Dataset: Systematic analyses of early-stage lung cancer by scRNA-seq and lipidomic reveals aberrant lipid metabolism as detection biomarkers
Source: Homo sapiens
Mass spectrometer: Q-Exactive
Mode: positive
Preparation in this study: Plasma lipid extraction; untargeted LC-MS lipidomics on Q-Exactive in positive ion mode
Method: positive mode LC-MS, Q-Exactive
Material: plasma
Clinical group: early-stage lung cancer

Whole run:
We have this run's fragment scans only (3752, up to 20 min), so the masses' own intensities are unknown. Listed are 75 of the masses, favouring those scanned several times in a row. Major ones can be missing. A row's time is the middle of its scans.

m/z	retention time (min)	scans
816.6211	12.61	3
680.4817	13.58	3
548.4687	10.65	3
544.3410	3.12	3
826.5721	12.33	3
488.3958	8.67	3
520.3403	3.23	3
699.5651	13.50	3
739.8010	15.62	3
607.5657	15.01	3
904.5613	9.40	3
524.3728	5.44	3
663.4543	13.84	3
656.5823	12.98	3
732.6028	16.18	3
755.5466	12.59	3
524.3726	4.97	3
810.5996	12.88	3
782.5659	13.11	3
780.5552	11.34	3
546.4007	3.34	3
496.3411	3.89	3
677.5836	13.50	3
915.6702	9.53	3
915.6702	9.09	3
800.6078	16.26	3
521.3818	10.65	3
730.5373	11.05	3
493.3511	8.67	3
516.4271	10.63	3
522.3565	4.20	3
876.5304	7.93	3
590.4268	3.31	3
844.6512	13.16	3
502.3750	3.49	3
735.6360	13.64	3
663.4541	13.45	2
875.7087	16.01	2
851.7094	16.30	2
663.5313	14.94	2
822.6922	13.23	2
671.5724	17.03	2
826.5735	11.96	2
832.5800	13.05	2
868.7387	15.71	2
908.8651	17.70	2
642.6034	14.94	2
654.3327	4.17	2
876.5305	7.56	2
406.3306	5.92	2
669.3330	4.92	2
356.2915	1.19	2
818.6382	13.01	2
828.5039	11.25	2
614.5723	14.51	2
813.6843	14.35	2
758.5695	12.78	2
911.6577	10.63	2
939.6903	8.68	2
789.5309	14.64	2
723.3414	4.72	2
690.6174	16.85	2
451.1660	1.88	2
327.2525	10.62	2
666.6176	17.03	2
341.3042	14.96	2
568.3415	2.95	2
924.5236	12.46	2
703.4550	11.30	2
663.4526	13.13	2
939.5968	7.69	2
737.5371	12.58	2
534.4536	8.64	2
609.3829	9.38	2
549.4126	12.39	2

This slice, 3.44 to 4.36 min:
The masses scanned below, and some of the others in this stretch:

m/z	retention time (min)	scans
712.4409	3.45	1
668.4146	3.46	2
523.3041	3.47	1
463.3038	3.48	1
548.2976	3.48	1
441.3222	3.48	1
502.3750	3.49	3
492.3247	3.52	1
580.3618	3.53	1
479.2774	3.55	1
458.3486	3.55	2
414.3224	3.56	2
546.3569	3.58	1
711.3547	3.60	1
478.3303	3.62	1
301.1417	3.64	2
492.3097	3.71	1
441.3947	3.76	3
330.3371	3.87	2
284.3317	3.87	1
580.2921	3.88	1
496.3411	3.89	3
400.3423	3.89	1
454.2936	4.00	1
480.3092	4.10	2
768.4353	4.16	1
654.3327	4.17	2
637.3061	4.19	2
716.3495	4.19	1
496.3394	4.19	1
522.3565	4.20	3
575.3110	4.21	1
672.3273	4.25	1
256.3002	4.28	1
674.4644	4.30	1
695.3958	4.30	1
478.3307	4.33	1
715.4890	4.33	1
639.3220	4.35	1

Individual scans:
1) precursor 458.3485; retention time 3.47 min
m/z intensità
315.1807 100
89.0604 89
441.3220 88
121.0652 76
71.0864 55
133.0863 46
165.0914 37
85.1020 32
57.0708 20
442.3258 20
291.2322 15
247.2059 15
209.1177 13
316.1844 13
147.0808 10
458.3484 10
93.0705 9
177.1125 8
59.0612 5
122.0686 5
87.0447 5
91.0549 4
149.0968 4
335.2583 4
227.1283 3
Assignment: Tentatively CCCCCCC(C)(C)c1ccc(OCCOCCOCCOCCOCCO)cc1 or a related isomer (C25H44O6, [M+NH4]+).
Candidates for C25H44O6 [M+NH4]+, with the chance of each:
  0.40 CCCCCCC(C)(C)c1ccc(OCCOCCOCCOCCOCCO)cc1
  0.12 CCCCCCCCCc1ccc(OCCOCCOCCOCCOCCO)cc1
  0.03 CCC(C)CCC(CC)c1ccc(OCCOCCOCCOCCOCCO)cc1
  0.45 not listed
Peak formulas, by exact mass:
  57.0708: C4H9+
  71.0864: C5H11+
  85.1020: C6H13+
  87.0447: C4H7O2+
  91.0549: C7H7+
  93.0705: C7H9+
  121.0652: C8H9O+
  147.0808: C10H11O+
  165.0914: C10H13O2+
  209.1177: C12H17O3+
  247.2059: C17H27O+
  315.1807: C16H27O6+ (loss of C9H21N)
  441.3220: C25H45O6+ (loss of NH3)
  458.3484: C25H48NO6+ precursor

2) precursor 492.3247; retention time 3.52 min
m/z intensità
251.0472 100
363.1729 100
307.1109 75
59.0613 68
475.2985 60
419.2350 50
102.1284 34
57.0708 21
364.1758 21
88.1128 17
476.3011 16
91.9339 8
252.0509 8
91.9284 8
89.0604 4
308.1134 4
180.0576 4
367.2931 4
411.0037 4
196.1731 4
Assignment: Tentative composition C28H47NO4P+.
Peak formulas, by exact mass:
  57.0708: C4H9+
  251.0472: C12H12O4P+
  307.1109: C16H20O4P+ (loss of C12H27N)
  363.1729: C20H28O4P+ (loss of C8H19N)
  419.2350: C24H36O4P+ (loss of C4H11N)
  475.2985: C28H44O4P+ (loss of NH3)

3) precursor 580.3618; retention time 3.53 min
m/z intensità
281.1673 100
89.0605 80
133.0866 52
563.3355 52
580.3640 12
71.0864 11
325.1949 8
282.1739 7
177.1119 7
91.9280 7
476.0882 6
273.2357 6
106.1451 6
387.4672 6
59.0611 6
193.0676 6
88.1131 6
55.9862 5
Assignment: Tentative composition C29H55ClNO8+.
Candidates for C29H51ClO8 [M+NH4]+, with the chance of each:
  0.18 CCCCCCCCCc1ccc(OCCOCCOCCOCCOCCOCCOCCO)c(Cl)c1 (in silico)
  0.82 not listed
Peak formulas, by exact mass:
  71.0864: C5H11+
  273.2357: C17H34Cl+
  281.1673: C17H26ClO+
  563.3355: C29H52ClO8+ (loss of NH3)
  580.3640: C29H55ClNO8+ precursor

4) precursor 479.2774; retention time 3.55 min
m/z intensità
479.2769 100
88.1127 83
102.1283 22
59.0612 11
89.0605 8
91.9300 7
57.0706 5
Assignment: Comes out with scan 1, and together they fit one molecule, C25H44O6, as [M+NH4]+ there and [M+K]+ here. That would make the ion C25H44KO6+.

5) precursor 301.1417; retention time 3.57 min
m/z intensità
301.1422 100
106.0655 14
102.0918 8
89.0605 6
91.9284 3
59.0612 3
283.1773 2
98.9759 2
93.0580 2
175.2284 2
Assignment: Ion formula C18H21O4+; adduct and structure open. May be an in-source fragment.

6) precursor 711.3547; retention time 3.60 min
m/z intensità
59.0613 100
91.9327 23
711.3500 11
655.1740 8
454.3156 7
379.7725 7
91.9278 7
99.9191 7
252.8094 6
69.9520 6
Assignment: Tentative composition C35H57N2O9P2+. Another ion of the same compound would help confirm this.
Peak formulas, by exact mass:
  59.0613: C2H7N2+
  711.3500: C35H57N2O9P2+ precursor

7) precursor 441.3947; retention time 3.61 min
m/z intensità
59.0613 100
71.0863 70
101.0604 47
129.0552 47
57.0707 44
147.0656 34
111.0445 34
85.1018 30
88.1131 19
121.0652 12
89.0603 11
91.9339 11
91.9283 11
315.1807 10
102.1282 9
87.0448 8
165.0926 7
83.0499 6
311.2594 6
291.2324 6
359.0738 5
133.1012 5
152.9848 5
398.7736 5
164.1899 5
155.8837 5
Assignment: Likely formula C27H52O4 ([M+H]+, ion C27H53O4+).
Candidates for C27H52O4 [M+H]+, with the chance of each:
  0.14 CCCCCCCCCCCCCOC(=O)CCCCC(=O)OCCCCCCCC (in silico)
  0.86 not listed
Peak formulas, by exact mass:
  57.0707: C4H9+
  71.0863: C5H11+
  83.0499: C5H7O+
  85.1018: C6H13+
  87.0448: C4H7O2+
  101.0604: C5H9O2+
  111.0445: C6H7O2+
  121.0652: C8H9O+
  129.0552: C6H9O3+
  133.1012: C10H13+
  147.0656: C6H11O4+
  165.0926: C10H13O2+
  311.2594: C19H35O3+ (loss of C8H18O)

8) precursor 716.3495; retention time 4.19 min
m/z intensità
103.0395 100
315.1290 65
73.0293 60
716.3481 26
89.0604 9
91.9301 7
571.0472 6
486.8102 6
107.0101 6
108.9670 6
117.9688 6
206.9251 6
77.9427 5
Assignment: Low-mass fragments fit 103.0395 C4H7O3+, 89.0604 C4H9O2+, 73.0293 C3H5O2+.

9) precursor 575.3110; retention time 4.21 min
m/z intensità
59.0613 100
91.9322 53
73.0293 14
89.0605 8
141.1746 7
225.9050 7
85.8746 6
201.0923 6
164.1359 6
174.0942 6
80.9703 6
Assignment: Low-mass fragments fit 89.0605 C4H9O2+, 73.0293 C3H5O2+, 59.0613 C2H7N2+.

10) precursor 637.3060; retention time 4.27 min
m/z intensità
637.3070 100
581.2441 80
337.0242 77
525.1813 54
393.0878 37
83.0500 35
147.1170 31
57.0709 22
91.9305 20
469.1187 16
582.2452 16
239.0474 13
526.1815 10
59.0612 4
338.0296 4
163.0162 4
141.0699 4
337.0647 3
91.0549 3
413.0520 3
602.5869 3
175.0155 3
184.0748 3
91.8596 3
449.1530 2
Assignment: Tentative composition C33H51O8P2+.
Peak formulas, by exact mass:
  57.0709: C4H9+
  83.0500: C5H7O+
  141.0699: C11H9+
  147.1170: C11H15+
  163.0162: C5H8O4P+
  393.0878: C15H23O8P2+
  469.1187: C21H27O8P2+ (loss of C12H24)
  525.1813: C25H35O8P2+ (loss of C8H16)
  581.2441: C29H43O8P2+ (loss of C4H8)
  637.3070: C33H51O8P2+ precursor

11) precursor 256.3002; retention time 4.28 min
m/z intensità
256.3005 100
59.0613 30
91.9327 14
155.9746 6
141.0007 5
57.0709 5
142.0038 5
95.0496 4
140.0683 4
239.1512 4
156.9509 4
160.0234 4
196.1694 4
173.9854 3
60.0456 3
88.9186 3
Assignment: Tentative composition C17H38N+. A better scan would help confirm this.

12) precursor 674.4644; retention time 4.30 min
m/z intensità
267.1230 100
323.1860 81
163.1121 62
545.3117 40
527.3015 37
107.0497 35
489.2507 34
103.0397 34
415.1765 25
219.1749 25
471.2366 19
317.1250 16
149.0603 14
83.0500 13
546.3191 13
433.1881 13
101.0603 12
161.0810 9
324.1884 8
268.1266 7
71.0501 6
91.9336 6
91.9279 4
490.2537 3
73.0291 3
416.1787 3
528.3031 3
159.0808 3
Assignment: Likely CC(C)(C)c1cc(CCC(=O)OCC(CO)(CO)COC(=O)CCc2cc(C(C)(C)C)c(O)c(C(C)(C)C)c2)cc(C(C)(C)C)c1O (C39H60O8, [M+NH4]+).
Candidates for C39H60O8 [M+NH4]+, with the chance of each:
  0.75 CC(C)(C)c1cc(CCC(=O)OCC(CO)(CO)COC(=O)CCc2cc(C(C)(C)C)c(O)c(C(C)(C)C)c2)cc(C(C)(C)C)c1O
  0.25 not listed
Peak formulas, by exact mass:
  71.0501: C4H7O+
  83.0500: C5H7O+
  101.0603: C5H9O2+
  103.0397: C4H7O3+
  107.0497: C7H7O+ hydroxybenzyl
  149.0603: C9H9O2+
  161.0810: C7H13O4+
  163.1121: C11H15O+
  219.1749: C15H23O+ (*Cc1cc(C(C)(C)C)c(O)c(C(C)(C)C)c1)
  267.1230: C14H19O5+
  317.1250: C14H21O8+
  323.1860: C18H27O5+
  433.1881: C23H29O8+
  489.2507: C27H37O8+ (loss of C12H27N)
  545.3117: C31H45O8+ (loss of C8H19N)

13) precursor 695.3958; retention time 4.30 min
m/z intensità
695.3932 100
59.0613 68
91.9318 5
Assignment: Elutes with scan 12, and together they fit one molecule, C39H60O8, as [M+NH4]+ there and [M+K]+ here. So this ion is probably C39H60KO8+.

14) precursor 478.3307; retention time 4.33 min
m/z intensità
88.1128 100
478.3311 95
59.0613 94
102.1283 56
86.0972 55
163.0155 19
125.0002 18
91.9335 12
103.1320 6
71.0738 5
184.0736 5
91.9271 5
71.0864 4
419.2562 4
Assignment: A weak lead: LPC 16:0, C24H50NO7P, [M+H-H2O]+.
Peak formulas, by exact mass:
  71.0864: C5H11+
  86.0972: C5H12N+
  88.1128: C5H14N+
  102.1283: C6H16N+
  125.0002: C2H6O4P+
  163.0155: C5H8O4P+
  184.0736: C5H15NO4P+
  419.2562: C21H40O6P+ (loss of C3H9N)
  478.3311: C24H49NO6P+ precursor

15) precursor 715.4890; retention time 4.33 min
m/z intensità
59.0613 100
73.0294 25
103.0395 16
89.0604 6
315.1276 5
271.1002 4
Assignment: Tentative composition C41H67N2O8+. Another ion of the same compound would help confirm this.
Peak formulas, by exact mass:
  59.0613: C2H7N2+
  73.0294: C3H5O2+
  103.0395: C4H7O3+

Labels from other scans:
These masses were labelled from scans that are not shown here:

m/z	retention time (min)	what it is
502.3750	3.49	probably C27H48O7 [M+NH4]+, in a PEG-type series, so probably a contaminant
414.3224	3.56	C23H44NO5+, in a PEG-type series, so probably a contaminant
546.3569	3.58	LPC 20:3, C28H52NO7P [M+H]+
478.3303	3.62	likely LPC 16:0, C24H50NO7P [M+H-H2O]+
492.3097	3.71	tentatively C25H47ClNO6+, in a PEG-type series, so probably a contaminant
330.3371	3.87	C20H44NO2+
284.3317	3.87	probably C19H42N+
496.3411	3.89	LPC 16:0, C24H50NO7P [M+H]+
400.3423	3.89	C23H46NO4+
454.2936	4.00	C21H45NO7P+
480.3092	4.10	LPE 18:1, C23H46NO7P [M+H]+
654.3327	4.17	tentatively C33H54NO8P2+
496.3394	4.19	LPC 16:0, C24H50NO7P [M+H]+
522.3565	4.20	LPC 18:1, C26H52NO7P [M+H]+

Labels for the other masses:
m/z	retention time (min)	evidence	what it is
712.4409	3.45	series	likely a PEG-type polymer or detergent, in a series 44.026 Da apart in neutral mass
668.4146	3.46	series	likely a PEG-type polymer or detergent, in a series 44.026 Da apart in neutral mass
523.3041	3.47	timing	probably [M+K]+ of the molecule that gives 502.3750 (C27H48O7), in a PEG-type series, so probably a contaminant
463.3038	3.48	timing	probably [M+Na]+ of the molecule that gives 458.3486 (tentatively CCCCCCC(C)(C)c1ccc(OCCOCCOCCOCCOCCO)cc1 or an isomer), usually a lab contaminant
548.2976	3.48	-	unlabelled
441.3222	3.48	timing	probably [M+H]+ of the molecule that gives 458.3486 (tentatively CCCCCCC(C)(C)c1ccc(OCCOCCOCCOCCOCCO)cc1 or an isomer), usually a lab contaminant
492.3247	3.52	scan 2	tentatively C28H47NO4P+
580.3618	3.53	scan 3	tentatively C29H55ClNO8+, in a PEG-type series, so probably a contaminant
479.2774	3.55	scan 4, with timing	probably [M+K]+ of the molecule that gives 458.3486 (tentatively CCCCCCC(C)(C)c1ccc(OCCOCCOCCOCCOCCO)cc1 or an isomer), usually a lab contaminant
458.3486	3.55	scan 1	tentatively CCCCCCC(C)(C)c1ccc(OCCOCCOCCOCCOCCO)cc1 or an isomer, C25H44O6 [M+NH4]+, usually a lab contaminant
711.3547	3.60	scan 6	tentatively C35H57N2O9P2+
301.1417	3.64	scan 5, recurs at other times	probably C18H21O4+ (perhaps background, or a peak's tail)
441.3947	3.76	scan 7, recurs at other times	probably C27H52O4 [M+H]+ (perhaps background, or a peak's tail)
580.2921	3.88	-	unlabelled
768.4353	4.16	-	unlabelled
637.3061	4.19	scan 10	tentatively C33H51O8P2+
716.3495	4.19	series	likely a PEG-type polymer or detergent, in a series 44.026 Da apart in neutral mass
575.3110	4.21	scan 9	unlabelled
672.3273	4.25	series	likely a PEG-type polymer or detergent, in a series 44.026 Da apart in neutral mass
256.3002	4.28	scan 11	tentatively C17H38N+
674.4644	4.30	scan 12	likely CC(C)(C)c1cc(CCC(=O)OCC(CO)(CO)COC(=O)CCc2cc(C(C)(C)C)c(O)c(C(C)(C)C)c2)cc(C(C)(C)C)c1O, C39H60O8 [M+NH4]+, usually a lab contaminant
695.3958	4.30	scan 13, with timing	probably [M+K]+ of the molecule that gives 674.4644 (C39H60O8), usually a lab contaminant
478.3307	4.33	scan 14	tentatively LPC 16:0, C24H50NO7P [M+H-H2O]+
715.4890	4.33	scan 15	tentatively C41H67N2O8+
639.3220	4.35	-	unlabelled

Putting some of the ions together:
- At 3.49 min, 2 masses probably come from one molecule, C27H48O7, in a PEG-type series, so probably a contaminant: 502.3750 [M+NH4]+ and 523.3041 [M+K]+.
- At 3.55 min, 4 masses probably come from one molecule, tentatively CCCCCCC(C)(C)c1ccc(OCCOCCOCCOCCOCCO)cc1 or an isomer (C25H44O6), usually a lab contaminant: 458.3486 [M+NH4]+, 441.3222 [M+H]+, 463.3038 [M+Na]+ and 479.2774 [M+K]+.
- At 4.30 min, 2 masses probably come from one molecule, likely CC(C)(C)c1cc(CCC(=O)OCC(CO)(CO)COC(=O)CCc2cc(C(C)(C)C)c(O)c(C(C)(C)C)c2)cc(C(C)(C)C)c1O (C39H60O8), usually a lab contaminant: 674.4644 [M+NH4]+ and 695.3958 [M+K]+.